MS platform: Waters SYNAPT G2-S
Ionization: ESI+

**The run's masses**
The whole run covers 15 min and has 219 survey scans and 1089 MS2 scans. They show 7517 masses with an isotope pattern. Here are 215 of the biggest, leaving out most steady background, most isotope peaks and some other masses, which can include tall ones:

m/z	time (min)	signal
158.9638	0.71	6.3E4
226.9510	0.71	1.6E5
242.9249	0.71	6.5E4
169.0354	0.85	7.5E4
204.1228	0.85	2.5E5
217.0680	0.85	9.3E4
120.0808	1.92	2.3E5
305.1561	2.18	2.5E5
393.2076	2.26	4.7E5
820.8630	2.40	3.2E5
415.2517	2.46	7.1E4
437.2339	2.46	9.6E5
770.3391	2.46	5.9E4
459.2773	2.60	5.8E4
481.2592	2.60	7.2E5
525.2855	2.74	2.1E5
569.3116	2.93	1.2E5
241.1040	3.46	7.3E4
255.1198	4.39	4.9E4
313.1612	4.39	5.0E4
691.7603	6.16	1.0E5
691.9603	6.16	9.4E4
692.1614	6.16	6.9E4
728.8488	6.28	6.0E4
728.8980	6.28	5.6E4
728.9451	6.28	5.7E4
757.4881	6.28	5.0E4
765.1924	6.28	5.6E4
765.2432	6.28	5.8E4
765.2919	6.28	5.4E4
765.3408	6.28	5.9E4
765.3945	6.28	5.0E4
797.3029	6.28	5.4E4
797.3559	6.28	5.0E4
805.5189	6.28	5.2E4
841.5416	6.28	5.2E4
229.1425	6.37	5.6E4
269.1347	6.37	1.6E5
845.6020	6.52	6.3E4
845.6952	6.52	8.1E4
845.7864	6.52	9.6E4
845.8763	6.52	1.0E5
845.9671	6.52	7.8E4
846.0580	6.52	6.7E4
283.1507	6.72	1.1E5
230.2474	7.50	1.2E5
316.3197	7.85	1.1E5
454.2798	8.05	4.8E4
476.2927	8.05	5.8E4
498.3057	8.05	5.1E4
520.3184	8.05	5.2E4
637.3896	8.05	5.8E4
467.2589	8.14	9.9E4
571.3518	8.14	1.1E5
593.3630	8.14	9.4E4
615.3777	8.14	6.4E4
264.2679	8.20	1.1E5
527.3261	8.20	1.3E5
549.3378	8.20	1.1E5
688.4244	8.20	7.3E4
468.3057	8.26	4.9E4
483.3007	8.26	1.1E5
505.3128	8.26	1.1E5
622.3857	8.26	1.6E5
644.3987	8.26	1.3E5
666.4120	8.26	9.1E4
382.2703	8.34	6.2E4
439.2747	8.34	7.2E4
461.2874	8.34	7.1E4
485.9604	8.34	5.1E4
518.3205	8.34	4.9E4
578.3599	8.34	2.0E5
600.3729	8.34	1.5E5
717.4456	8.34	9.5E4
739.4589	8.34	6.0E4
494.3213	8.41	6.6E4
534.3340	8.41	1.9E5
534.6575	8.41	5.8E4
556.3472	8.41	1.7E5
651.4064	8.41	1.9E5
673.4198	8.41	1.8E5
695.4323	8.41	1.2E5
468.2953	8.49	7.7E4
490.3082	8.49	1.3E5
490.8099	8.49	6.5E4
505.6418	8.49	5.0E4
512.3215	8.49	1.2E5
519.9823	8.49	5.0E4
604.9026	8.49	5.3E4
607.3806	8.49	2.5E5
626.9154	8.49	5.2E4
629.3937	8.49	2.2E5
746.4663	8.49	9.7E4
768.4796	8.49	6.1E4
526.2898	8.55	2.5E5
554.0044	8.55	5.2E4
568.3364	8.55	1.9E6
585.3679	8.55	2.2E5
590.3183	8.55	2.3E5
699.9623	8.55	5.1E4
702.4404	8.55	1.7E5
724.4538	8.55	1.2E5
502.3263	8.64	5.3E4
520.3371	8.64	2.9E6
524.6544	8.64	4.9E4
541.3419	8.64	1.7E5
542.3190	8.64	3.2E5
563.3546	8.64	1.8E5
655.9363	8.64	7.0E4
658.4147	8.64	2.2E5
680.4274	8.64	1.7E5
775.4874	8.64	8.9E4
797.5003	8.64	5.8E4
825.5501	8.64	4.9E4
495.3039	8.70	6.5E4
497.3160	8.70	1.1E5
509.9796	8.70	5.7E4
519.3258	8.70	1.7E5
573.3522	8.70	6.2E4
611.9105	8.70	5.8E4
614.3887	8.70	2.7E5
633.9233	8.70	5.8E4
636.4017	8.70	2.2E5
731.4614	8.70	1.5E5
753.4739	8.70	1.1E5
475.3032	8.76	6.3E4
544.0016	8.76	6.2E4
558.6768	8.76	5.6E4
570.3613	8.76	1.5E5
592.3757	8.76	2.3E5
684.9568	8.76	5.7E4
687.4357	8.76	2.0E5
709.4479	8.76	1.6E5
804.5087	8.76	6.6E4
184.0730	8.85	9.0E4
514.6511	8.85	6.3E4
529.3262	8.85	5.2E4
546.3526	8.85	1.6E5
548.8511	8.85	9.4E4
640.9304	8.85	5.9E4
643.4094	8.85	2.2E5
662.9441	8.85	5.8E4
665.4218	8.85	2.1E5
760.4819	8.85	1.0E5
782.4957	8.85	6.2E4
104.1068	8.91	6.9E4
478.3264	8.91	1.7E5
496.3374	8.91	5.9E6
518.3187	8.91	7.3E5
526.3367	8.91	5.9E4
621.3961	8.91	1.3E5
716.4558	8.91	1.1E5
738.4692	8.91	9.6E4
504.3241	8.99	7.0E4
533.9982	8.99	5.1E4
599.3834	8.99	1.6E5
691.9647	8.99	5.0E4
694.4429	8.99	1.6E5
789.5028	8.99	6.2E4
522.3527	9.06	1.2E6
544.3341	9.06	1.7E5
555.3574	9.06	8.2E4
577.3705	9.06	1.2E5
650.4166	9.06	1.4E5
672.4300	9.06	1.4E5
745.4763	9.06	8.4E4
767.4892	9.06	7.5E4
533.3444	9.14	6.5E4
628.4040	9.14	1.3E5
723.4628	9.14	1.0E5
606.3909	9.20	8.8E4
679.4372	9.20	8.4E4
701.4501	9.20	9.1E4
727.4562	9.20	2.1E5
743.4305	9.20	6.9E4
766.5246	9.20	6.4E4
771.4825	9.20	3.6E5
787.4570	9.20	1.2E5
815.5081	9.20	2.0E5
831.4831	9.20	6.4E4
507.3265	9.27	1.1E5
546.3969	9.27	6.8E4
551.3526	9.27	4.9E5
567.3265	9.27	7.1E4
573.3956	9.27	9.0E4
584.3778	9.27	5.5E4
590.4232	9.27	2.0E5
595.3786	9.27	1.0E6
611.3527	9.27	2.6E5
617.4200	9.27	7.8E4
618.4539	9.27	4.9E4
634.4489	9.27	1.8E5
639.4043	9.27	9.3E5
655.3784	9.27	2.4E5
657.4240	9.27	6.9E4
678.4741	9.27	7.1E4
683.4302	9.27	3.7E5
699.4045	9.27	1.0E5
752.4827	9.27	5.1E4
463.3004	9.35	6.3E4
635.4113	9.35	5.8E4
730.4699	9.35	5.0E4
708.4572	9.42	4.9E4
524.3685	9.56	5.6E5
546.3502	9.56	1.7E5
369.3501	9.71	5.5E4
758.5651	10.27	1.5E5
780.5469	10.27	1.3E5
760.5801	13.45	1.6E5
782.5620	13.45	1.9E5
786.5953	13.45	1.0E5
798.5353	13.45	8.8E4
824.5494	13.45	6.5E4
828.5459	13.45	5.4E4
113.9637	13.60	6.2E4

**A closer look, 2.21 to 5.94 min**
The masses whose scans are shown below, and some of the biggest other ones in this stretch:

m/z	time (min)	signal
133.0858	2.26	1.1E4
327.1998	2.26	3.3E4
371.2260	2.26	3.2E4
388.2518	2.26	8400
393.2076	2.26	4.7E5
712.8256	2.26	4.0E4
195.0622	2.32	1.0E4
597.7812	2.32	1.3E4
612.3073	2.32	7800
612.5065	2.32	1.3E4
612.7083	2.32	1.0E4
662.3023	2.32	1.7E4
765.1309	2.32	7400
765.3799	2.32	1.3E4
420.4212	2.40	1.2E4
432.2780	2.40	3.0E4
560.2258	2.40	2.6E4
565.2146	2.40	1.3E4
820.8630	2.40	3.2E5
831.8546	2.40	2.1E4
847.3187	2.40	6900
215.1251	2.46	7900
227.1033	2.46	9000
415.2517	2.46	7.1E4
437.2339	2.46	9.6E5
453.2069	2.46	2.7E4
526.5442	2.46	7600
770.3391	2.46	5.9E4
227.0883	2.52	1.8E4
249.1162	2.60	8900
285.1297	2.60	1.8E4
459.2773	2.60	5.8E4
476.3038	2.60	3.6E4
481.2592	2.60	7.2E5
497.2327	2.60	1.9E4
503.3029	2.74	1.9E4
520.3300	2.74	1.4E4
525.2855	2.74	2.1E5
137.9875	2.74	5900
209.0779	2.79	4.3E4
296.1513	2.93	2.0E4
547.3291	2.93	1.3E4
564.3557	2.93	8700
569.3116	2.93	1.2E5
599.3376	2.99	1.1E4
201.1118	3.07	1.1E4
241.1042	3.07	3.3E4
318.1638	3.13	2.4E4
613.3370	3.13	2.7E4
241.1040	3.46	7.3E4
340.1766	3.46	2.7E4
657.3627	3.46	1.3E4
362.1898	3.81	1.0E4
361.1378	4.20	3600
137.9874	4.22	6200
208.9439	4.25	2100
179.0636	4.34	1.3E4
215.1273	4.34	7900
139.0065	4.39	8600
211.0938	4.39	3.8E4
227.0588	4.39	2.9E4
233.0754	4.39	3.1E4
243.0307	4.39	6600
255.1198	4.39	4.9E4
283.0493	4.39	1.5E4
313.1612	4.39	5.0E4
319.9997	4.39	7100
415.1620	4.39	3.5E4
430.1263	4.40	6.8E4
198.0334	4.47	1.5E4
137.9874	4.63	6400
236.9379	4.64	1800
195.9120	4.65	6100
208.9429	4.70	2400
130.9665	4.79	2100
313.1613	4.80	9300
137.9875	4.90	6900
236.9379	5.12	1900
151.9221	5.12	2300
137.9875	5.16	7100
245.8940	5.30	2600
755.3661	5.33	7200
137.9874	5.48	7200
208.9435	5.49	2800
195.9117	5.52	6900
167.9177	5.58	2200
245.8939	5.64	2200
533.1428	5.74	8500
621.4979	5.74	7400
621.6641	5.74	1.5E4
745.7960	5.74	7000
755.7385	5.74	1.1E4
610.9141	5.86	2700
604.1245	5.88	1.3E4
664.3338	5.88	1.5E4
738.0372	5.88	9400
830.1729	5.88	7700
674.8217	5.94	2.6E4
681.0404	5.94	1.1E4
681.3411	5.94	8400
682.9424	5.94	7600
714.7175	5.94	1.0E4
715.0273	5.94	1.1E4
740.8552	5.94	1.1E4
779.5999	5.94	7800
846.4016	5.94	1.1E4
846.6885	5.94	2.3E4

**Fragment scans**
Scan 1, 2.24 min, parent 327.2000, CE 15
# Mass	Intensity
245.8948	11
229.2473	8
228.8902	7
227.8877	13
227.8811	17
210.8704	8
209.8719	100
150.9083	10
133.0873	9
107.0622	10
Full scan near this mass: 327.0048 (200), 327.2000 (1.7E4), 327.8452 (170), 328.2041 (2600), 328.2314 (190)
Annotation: Best ion formula, uncertain: C14H31O8+. Much of the strong signal is not assigned to this ion.

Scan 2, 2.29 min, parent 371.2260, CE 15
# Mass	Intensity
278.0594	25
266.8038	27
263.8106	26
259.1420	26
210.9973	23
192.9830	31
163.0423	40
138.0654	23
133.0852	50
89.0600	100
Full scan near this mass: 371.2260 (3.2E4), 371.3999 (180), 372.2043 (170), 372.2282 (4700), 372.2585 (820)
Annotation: Best ion formula, uncertain: C17H31N4O5+. This spectrum alone may not be enough to confirm it. Much of the strong signal is not assigned to this ion.

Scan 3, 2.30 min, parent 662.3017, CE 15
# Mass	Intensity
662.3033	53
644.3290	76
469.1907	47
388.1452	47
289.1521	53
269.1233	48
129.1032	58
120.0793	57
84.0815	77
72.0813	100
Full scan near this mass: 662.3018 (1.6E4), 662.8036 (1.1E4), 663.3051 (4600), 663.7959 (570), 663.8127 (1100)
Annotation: No annotation.

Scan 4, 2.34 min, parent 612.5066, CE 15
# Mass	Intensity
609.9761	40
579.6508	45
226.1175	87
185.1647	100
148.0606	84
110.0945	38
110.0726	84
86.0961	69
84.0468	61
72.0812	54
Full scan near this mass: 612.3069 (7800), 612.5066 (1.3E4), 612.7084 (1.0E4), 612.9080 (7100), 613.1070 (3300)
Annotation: Unassigned. The spectrum may be mixed.

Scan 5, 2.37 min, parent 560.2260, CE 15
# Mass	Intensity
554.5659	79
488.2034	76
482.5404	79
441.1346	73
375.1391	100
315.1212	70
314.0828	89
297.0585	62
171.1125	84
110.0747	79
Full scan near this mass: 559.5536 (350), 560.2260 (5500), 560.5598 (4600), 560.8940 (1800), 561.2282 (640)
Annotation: Likely multiply charged ion. This ion alone may not settle the call. Confidence 0.90. The spectrum may be mixed.

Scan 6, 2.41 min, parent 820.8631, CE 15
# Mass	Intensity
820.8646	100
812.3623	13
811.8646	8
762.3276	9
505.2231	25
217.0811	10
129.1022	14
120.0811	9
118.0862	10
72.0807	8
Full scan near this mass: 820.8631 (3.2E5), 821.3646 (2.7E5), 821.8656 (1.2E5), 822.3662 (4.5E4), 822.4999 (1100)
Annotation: Likely multiply charged ion. This ion alone may not settle the call. Confidence 0.90.

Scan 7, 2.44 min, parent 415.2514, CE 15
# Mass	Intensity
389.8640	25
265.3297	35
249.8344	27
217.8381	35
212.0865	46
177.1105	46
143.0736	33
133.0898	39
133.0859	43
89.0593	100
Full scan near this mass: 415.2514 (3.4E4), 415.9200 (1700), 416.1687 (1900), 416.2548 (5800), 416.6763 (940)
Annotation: [M+H]+ of C18H38O10, probably Nonaethylene glycol, OCCOCCOCCOCCOCCOCCOCCOCCOCCO. Much of the strong signal is not assigned to this ion.

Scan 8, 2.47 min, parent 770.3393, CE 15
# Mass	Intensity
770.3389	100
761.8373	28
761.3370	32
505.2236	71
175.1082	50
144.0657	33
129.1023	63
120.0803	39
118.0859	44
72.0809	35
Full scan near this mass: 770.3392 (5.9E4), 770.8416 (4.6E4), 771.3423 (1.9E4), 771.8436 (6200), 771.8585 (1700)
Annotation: Likely multiply charged ion. This ion alone may not settle the call. Confidence 0.90.

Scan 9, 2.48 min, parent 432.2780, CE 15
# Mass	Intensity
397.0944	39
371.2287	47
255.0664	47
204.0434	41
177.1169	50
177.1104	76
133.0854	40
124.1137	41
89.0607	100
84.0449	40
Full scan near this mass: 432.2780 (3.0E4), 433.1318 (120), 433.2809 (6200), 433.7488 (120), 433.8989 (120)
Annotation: The ion is C18H42NO10+. This ion alone may not settle the call. Much of the strong signal is not assigned to this ion.

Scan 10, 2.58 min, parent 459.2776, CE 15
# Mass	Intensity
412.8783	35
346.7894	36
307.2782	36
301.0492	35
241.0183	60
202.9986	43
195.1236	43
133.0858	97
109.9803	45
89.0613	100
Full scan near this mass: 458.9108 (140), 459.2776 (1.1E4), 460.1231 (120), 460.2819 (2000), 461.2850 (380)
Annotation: Best ion formula, uncertain: C20H43O11+. Much of the strong signal is not assigned to this ion.

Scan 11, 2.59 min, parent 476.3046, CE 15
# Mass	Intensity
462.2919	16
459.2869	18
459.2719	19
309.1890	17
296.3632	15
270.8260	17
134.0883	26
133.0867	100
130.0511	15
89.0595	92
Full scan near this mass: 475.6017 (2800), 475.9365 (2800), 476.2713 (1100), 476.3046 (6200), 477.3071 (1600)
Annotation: Comes out with scan 10, and together they fit one molecule, C20H42O11, as [M+H]+ there and [M+NH4]+ here. [M+NH4]+ of C20H42O11, probably decaethylene glycol, OCCOCCOCCOCCOCCOCCOCCOCCOCCOCCO. Confidence 0.85.
Fragment ions: m/z 89.0595 C4H9O2+ (piece *CCOCCO); m/z 133.0867 C6H13O3+ (piece *CCOCCOCCO)
Candidates for C20H42O11 [M+NH4]+, with the chance of each: decaethylene glycol, OCCOCCOCCOCCOCCOCCOCCOCCOCCOCCO 0.85; something else 0.15

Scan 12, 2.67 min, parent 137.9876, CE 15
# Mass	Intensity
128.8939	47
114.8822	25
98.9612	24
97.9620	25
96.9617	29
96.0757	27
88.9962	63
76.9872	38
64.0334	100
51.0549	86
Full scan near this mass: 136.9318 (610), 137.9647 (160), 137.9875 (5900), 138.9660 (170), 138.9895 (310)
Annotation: Likely inorganic or metal-containing ion. This scan alone may not settle the call. Confidence 0.78.

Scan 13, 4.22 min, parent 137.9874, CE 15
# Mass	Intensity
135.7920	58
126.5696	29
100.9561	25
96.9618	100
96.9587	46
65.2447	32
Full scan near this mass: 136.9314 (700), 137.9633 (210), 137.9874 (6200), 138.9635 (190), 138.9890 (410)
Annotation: Likely inorganic or metal-containing ion. This scan alone may not settle the call. Confidence 0.78.

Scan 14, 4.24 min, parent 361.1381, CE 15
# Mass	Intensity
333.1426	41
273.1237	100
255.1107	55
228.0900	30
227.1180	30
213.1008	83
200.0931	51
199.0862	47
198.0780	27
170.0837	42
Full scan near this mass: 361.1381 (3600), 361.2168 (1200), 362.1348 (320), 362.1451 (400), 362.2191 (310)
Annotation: Best ion formula, uncertain: C18H21N2O6+. Confidence 0.52.
Fragment ions: m/z 170.0837 C11H10N2+•; m/z 198.0780 C12H10N2O+•; m/z 199.0862 C12H11N2O+; m/z 200.0931 C9H14NO4+; m/z 213.1008 C10H15NO4+•; m/z 227.1180 C14H15N2O+; m/z 228.0900 C13H12N2O2+•; m/z 255.1107 C12H17NO5+•; m/z 273.1237 C15H17N2O3+ (loss of C3H4O3); m/z 333.1426 C17H21N2O5+ (loss of CO)
Candidates for C18H20N2O6 [M+H]+, with the chance of each: Nc1ccc(-c2ccc(NC3OC(C(=O)O)C(O)C(O)C3O)cc2)cc1 0.15; something else 0.85

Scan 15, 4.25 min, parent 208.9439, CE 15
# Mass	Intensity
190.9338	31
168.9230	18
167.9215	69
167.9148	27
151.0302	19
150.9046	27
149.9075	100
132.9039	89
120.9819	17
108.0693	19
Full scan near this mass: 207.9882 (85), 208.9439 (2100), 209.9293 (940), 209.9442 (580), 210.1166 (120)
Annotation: Likely inorganic or metal-containing ion. This scan alone may not settle the call. Confidence 0.78.

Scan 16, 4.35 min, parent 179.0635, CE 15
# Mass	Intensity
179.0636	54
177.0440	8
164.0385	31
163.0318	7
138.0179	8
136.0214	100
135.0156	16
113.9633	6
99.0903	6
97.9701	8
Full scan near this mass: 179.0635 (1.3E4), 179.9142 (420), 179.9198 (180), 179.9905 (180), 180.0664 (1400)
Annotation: Ion C9H11N2S+, likely [M+H]+ of C9H10N2S; structure open. This scan alone may not settle the call. Confidence 0.79.
Fragment ions: m/z 136.0214 C7H6NS+ (loss of C2H5N); m/z 163.0318 C8H7N2S+ (loss of CH4); m/z 179.0636 precursor
Candidates, with the chance of each: N,N-dimethyl-1,3-benzothiazol-2-amine, CN(C)c1nc2ccccc2s1 as [M+H]+ 0.17; N,N-dimethyl-1,3-benzothiazol-1-ium-1-amine, CN(C)[s+]1cnc2ccccc21 as [M]+ 0.05; something else 0.78

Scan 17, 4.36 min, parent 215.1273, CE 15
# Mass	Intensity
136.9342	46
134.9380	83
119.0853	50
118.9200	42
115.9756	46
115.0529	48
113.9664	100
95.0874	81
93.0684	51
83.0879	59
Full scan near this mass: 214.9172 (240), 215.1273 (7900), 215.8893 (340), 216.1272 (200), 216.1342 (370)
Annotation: Best ion formula, uncertain: C11H19O4+. This spectrum alone may not be enough to confirm it. Much of the strong signal is not assigned to this ion.

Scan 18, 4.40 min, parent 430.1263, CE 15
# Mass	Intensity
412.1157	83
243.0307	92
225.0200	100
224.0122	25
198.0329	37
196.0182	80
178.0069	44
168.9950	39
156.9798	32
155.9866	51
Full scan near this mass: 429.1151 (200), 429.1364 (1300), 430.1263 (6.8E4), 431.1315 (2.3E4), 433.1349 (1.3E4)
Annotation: Likely iron adduct ion: FeC18H30O8+. Confidence 0.84.

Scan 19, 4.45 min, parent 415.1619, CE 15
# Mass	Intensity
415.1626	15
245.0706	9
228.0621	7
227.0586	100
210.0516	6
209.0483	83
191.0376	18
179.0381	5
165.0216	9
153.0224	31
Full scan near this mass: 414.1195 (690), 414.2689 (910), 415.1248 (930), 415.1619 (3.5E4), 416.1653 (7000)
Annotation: Likely metal adduct ion. Confidence 0.53.

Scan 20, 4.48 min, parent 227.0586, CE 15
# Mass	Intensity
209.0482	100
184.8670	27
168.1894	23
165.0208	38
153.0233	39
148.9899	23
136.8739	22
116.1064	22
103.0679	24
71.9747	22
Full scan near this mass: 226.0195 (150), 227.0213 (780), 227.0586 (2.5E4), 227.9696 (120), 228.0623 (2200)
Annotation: Best ion formula, uncertain: C8H11N4O2S+. This scan alone may not settle the call. Much of the strong signal is not assigned to this ion.

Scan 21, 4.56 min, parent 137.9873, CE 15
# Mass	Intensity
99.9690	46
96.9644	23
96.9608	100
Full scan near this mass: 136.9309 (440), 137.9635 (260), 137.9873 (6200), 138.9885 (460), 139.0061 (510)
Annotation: Likely inorganic or metal-containing ion. Confidence 0.80.

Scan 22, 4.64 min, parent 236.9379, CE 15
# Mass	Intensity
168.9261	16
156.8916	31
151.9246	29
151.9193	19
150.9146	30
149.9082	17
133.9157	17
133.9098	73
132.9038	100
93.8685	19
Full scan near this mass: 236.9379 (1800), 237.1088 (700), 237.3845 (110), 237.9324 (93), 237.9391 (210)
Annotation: Likely inorganic or metal-containing ion. This scan alone may not settle the call. Confidence 0.78. The spectrum may be mixed.

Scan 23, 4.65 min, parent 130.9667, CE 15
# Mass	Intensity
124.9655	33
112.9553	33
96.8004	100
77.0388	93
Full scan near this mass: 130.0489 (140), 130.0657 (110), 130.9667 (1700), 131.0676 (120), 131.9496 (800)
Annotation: Likely inorganic or metal-containing ion. This scan alone may not settle the call. Confidence 0.77.

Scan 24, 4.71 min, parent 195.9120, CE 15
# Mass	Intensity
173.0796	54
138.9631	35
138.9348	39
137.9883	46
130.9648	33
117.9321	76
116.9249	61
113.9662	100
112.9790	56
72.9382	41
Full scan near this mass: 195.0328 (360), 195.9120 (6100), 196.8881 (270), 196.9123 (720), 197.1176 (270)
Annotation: Likely inorganic or metal-containing ion. This scan alone may not settle the call. Confidence 0.78.

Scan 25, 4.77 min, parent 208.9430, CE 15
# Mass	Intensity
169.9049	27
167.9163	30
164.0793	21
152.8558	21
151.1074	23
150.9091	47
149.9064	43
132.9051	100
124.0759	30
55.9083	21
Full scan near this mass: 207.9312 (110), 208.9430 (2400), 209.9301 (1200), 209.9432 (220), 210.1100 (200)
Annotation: Likely inorganic or metal-containing ion. This scan alone may not settle the call. Confidence 0.78.

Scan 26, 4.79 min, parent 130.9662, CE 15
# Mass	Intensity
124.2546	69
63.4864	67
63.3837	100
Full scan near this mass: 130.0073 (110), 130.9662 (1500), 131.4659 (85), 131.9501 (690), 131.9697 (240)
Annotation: Likely inorganic or metal-containing ion. This scan alone may not settle the call. Confidence 0.77.

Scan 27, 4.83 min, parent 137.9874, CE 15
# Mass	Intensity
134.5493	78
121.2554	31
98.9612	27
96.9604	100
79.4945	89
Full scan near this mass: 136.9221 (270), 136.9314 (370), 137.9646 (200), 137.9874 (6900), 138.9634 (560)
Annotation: Likely inorganic or metal-containing ion. This scan alone may not settle the call. Confidence 0.77.

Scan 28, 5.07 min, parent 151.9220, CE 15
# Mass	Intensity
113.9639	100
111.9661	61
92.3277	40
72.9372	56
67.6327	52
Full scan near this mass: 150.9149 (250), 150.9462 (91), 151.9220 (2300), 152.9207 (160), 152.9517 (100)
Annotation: Likely inorganic or metal-containing ion. This scan alone may not settle the call. Confidence 0.78.

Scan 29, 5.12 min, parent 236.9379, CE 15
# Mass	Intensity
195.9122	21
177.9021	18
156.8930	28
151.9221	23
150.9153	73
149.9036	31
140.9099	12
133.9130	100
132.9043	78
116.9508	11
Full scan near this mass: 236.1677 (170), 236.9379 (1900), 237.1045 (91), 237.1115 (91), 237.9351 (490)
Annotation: Likely inorganic or metal-containing ion. Confidence 0.80.

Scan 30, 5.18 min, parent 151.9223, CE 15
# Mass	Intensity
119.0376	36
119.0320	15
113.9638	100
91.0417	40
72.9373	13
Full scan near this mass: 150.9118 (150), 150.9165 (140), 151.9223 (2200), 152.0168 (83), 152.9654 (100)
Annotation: Likely inorganic or metal-containing ion. This scan alone may not settle the call. Confidence 0.73.

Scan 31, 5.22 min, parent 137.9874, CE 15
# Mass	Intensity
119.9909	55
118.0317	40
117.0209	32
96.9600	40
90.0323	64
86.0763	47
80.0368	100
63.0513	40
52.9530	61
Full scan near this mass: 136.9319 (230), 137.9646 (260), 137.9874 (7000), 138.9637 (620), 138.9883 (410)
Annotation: Likely inorganic or metal-containing ion. This scan alone may not settle the call. Confidence 0.77.

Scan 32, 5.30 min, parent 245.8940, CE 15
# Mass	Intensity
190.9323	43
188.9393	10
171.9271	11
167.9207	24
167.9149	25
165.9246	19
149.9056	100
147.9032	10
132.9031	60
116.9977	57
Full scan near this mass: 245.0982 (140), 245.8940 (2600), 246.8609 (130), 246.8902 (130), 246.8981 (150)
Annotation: Likely inorganic or metal-containing ion. This scan alone may not settle the call. Confidence 0.78.

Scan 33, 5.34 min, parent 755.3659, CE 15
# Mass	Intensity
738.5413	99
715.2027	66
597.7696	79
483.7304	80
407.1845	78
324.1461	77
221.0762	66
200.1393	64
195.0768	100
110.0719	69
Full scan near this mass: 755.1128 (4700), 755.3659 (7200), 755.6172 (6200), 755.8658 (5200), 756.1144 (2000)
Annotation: Likely multiply charged ion. This ion alone may not settle the call. Confidence 0.90. The spectrum may be mixed.

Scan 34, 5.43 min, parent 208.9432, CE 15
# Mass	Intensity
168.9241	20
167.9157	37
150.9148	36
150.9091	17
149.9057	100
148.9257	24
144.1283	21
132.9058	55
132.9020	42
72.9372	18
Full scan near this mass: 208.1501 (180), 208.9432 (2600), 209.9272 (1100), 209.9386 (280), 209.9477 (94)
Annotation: Likely inorganic or metal-containing ion. This scan alone may not settle the call. Confidence 0.78.

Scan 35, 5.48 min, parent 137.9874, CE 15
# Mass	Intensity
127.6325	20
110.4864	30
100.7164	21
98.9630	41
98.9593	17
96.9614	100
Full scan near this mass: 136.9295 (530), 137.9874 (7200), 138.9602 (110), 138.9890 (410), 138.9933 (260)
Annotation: Likely inorganic or metal-containing ion. This scan alone may not settle the call. Confidence 0.78.

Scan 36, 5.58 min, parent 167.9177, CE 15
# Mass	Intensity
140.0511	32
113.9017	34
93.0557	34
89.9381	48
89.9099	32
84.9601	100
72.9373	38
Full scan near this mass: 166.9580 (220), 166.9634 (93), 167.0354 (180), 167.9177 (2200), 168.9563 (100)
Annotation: Likely inorganic or metal-containing ion. This scan alone may not settle the call. Confidence 0.78.

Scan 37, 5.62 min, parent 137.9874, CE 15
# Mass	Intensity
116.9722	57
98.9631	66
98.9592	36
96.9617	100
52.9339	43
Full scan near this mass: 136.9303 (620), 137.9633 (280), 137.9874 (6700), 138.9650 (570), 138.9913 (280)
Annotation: Likely inorganic or metal-containing ion. This scan alone may not settle the call. Confidence 0.78.

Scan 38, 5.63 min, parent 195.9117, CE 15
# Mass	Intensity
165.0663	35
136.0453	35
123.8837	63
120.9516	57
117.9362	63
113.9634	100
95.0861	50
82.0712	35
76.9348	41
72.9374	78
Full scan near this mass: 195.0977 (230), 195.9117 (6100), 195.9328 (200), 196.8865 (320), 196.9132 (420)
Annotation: Likely inorganic or metal-containing ion. This scan alone may not settle the call. Confidence 0.78.

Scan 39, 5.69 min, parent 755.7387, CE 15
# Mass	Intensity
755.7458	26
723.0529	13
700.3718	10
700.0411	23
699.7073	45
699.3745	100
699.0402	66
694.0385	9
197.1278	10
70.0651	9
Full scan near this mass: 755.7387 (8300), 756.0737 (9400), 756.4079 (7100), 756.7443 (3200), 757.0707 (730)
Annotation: Unassigned. The spectrum may be mixed.

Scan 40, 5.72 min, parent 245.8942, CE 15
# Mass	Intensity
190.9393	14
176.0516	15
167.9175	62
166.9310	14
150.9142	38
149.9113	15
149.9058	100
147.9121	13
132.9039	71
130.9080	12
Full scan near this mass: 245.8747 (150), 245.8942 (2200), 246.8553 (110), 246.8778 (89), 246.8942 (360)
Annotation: Likely inorganic or metal-containing ion. Confidence 0.80.

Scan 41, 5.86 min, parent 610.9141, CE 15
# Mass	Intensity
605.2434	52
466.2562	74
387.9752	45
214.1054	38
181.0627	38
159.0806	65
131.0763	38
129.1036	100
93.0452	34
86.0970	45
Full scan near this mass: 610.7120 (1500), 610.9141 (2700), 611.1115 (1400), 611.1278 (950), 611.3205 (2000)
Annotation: Unassigned. The spectrum may be mixed.

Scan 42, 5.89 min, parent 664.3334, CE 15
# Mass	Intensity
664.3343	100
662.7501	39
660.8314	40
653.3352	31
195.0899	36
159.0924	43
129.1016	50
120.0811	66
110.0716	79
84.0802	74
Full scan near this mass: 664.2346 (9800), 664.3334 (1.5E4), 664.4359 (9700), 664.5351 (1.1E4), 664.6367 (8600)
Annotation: Not annotated. The spectrum may be mixed.

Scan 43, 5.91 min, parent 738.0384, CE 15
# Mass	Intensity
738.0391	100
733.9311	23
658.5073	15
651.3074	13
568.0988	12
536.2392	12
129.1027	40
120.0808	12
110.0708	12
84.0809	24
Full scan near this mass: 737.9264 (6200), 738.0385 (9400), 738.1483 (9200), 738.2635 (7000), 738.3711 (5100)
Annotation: No confident match or formula. The spectrum may be mixed.

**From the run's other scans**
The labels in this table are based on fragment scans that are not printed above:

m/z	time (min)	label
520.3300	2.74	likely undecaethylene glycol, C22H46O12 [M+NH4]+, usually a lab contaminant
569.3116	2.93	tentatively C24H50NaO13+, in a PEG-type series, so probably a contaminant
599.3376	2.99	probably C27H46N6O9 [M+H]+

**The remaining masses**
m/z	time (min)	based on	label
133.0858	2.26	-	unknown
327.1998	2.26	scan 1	tentatively C14H31O8+ (the spectrum may be mixed), in a PEG-type series, so probably a contaminant
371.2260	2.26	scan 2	tentatively C17H31N4O5+ (the spectrum may be mixed), which with 393.2076 and 388.2518 fits [M+H]+ of C17H30N4O5
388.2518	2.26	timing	probably [M+NH4]+ of the molecule that gives 371.2260 (tentatively C17H30N4O5)
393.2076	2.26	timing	probably [M+Na]+ of the molecule that gives 371.2260 (tentatively C17H30N4O5)
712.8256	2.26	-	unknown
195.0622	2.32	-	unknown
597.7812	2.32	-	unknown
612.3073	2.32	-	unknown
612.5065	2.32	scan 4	unknown
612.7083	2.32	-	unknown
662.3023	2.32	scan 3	unknown
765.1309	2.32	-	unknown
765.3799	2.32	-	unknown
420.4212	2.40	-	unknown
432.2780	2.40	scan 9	probably C18H42NO10+ (the spectrum may be mixed)
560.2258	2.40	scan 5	probably a multiply charged ion
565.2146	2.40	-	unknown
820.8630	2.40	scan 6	probably a multiply charged ion
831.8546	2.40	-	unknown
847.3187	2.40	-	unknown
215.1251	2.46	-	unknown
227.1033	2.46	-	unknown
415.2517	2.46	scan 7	likely Nonaethylene glycol, C18H38O10 [M+H]+ (the spectrum may be mixed), usually a lab contaminant
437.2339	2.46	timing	probably [M+Na]+ of the molecule that gives 415.2517 (likely Nonaethylene glycol), usually a lab contaminant
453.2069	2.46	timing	probably [M+K]+ of the molecule that gives 415.2517 (likely Nonaethylene glycol), usually a lab contaminant
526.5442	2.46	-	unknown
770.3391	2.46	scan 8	probably a multiply charged ion
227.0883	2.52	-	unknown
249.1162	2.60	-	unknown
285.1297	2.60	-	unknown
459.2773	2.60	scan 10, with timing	probably [M+H]+ of the molecule that gives 476.3038 (likely decaethylene glycol), usually a lab contaminant
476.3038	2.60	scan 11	likely decaethylene glycol, C20H42O11 [M+NH4]+, usually a lab contaminant
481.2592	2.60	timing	probably [M+Na]+ of the molecule that gives 476.3038 (likely decaethylene glycol), usually a lab contaminant
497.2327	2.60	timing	probably [M+K]+ of the molecule that gives 476.3038 (likely decaethylene glycol), usually a lab contaminant
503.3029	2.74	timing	probably [M+H]+ of the molecule that gives 520.3300 (likely undecaethylene glycol), usually a lab contaminant
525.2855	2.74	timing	probably [M+Na]+ of the molecule that gives 520.3300 (likely undecaethylene glycol), usually a lab contaminant
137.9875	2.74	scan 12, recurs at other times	probably an inorganic or metal-containing ion (perhaps background, or a peak's tail)
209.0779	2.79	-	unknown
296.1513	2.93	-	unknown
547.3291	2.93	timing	probably [M+H]+ of the molecule that gives 569.3116 (tentatively C24H50O13), in a PEG-type series, so probably a contaminant
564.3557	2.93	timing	probably [M+NH4]+ of the molecule that gives 569.3116 (tentatively C24H50O13), in a PEG-type series, so probably a contaminant
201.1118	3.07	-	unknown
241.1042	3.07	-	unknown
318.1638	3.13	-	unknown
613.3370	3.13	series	likely a PEG-type polymer or detergent, in a series with steps of C2H4O
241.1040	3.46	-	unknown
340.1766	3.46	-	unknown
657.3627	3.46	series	likely a PEG-type polymer or detergent, in a series with steps of C2H4O
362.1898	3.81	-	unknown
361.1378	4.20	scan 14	tentatively C18H21N2O6+
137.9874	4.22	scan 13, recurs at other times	probably an inorganic or metal-containing ion (perhaps background, or a peak's tail)
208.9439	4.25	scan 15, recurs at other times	probably an inorganic or metal-containing ion (perhaps background, or a peak's tail)
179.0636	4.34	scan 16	probably C9H10N2S [M+H]+
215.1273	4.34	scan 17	tentatively C11H19O4+ (the spectrum may be mixed)
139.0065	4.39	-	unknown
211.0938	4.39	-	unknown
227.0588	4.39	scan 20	tentatively C8H11N4O2S+ (the spectrum may be mixed)
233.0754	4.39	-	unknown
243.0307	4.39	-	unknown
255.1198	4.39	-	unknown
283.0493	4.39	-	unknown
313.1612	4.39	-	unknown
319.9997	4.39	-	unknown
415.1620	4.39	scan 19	probably a metal adduct ion
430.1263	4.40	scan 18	probably an iron adduct ion
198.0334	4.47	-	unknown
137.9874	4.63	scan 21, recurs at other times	probably an inorganic or metal-containing ion (perhaps background, or a peak's tail)
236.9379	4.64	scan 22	probably an inorganic or metal-containing ion
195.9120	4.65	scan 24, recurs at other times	probably an inorganic or metal-containing ion (perhaps background, or a peak's tail)
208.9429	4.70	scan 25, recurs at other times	probably an inorganic or metal-containing ion (perhaps background, or a peak's tail)
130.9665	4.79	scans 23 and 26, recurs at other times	probably an inorganic or metal-containing ion (perhaps background, or a peak's tail)
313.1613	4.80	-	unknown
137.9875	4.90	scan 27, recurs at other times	probably an inorganic or metal-containing ion (perhaps background, or a peak's tail)
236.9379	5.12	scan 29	probably an inorganic or metal-containing ion
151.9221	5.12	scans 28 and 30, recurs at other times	probably an inorganic or metal-containing ion (perhaps background, or a peak's tail)
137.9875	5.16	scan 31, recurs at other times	probably an inorganic or metal-containing ion (perhaps background, or a peak's tail)
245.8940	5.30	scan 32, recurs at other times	probably an inorganic or metal-containing ion (perhaps background, or a peak's tail)
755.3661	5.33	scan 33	probably a multiply charged ion
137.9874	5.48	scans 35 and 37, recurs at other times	probably an inorganic or metal-containing ion (perhaps background, or a peak's tail)
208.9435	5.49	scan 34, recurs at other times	probably an inorganic or metal-containing ion (perhaps background, or a peak's tail)
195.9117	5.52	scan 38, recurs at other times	probably an inorganic or metal-containing ion (perhaps background, or a peak's tail)
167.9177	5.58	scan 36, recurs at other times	probably an inorganic or metal-containing ion (perhaps background, or a peak's tail)
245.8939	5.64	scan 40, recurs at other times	probably an inorganic or metal-containing ion (perhaps background, or a peak's tail)
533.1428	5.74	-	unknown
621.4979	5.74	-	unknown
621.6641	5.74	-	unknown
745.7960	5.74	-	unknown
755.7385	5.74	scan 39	unknown
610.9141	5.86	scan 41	unknown
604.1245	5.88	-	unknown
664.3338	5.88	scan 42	unknown
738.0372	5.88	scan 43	unknown
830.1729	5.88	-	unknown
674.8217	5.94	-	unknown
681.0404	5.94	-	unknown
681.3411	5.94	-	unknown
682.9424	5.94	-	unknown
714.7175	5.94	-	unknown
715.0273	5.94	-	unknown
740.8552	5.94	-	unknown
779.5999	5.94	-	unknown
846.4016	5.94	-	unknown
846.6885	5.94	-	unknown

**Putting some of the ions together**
- At 2.26 min, 3 masses probably come from one molecule, C17H30N4O5: 371.2260 [M+H]+, 393.2076 [M+Na]+ and 388.2518 [M+NH4]+.
- At 2.46 min, 3 masses probably come from one molecule, likely Nonaethylene glycol (C18H38O10), usually a lab contaminant: 415.2517 [M+H]+, 437.2339 [M+Na]+ and 453.2069 [M+K]+.
- At 2.60 min, 4 masses probably come from one molecule, likely decaethylene glycol (C20H42O11), usually a lab contaminant: 476.3038 [M+NH4]+, 459.2773 [M+H]+, 481.2592 [M+Na]+ and 497.2327 [M+K]+.
- At 2.74 min, 3 masses probably come from one molecule, likely undecaethylene glycol (C22H46O12), usually a lab contaminant: 520.3300 [M+NH4]+, 503.3029 [M+H]+ and 525.2855 [M+Na]+.
- At 2.93 min, 3 masses probably come from one molecule, C24H50O13, in a PEG-type series, so probably a contaminant: 569.3116 [M+Na]+, 547.3291 [M+H]+ and 564.3557 [M+NH4]+.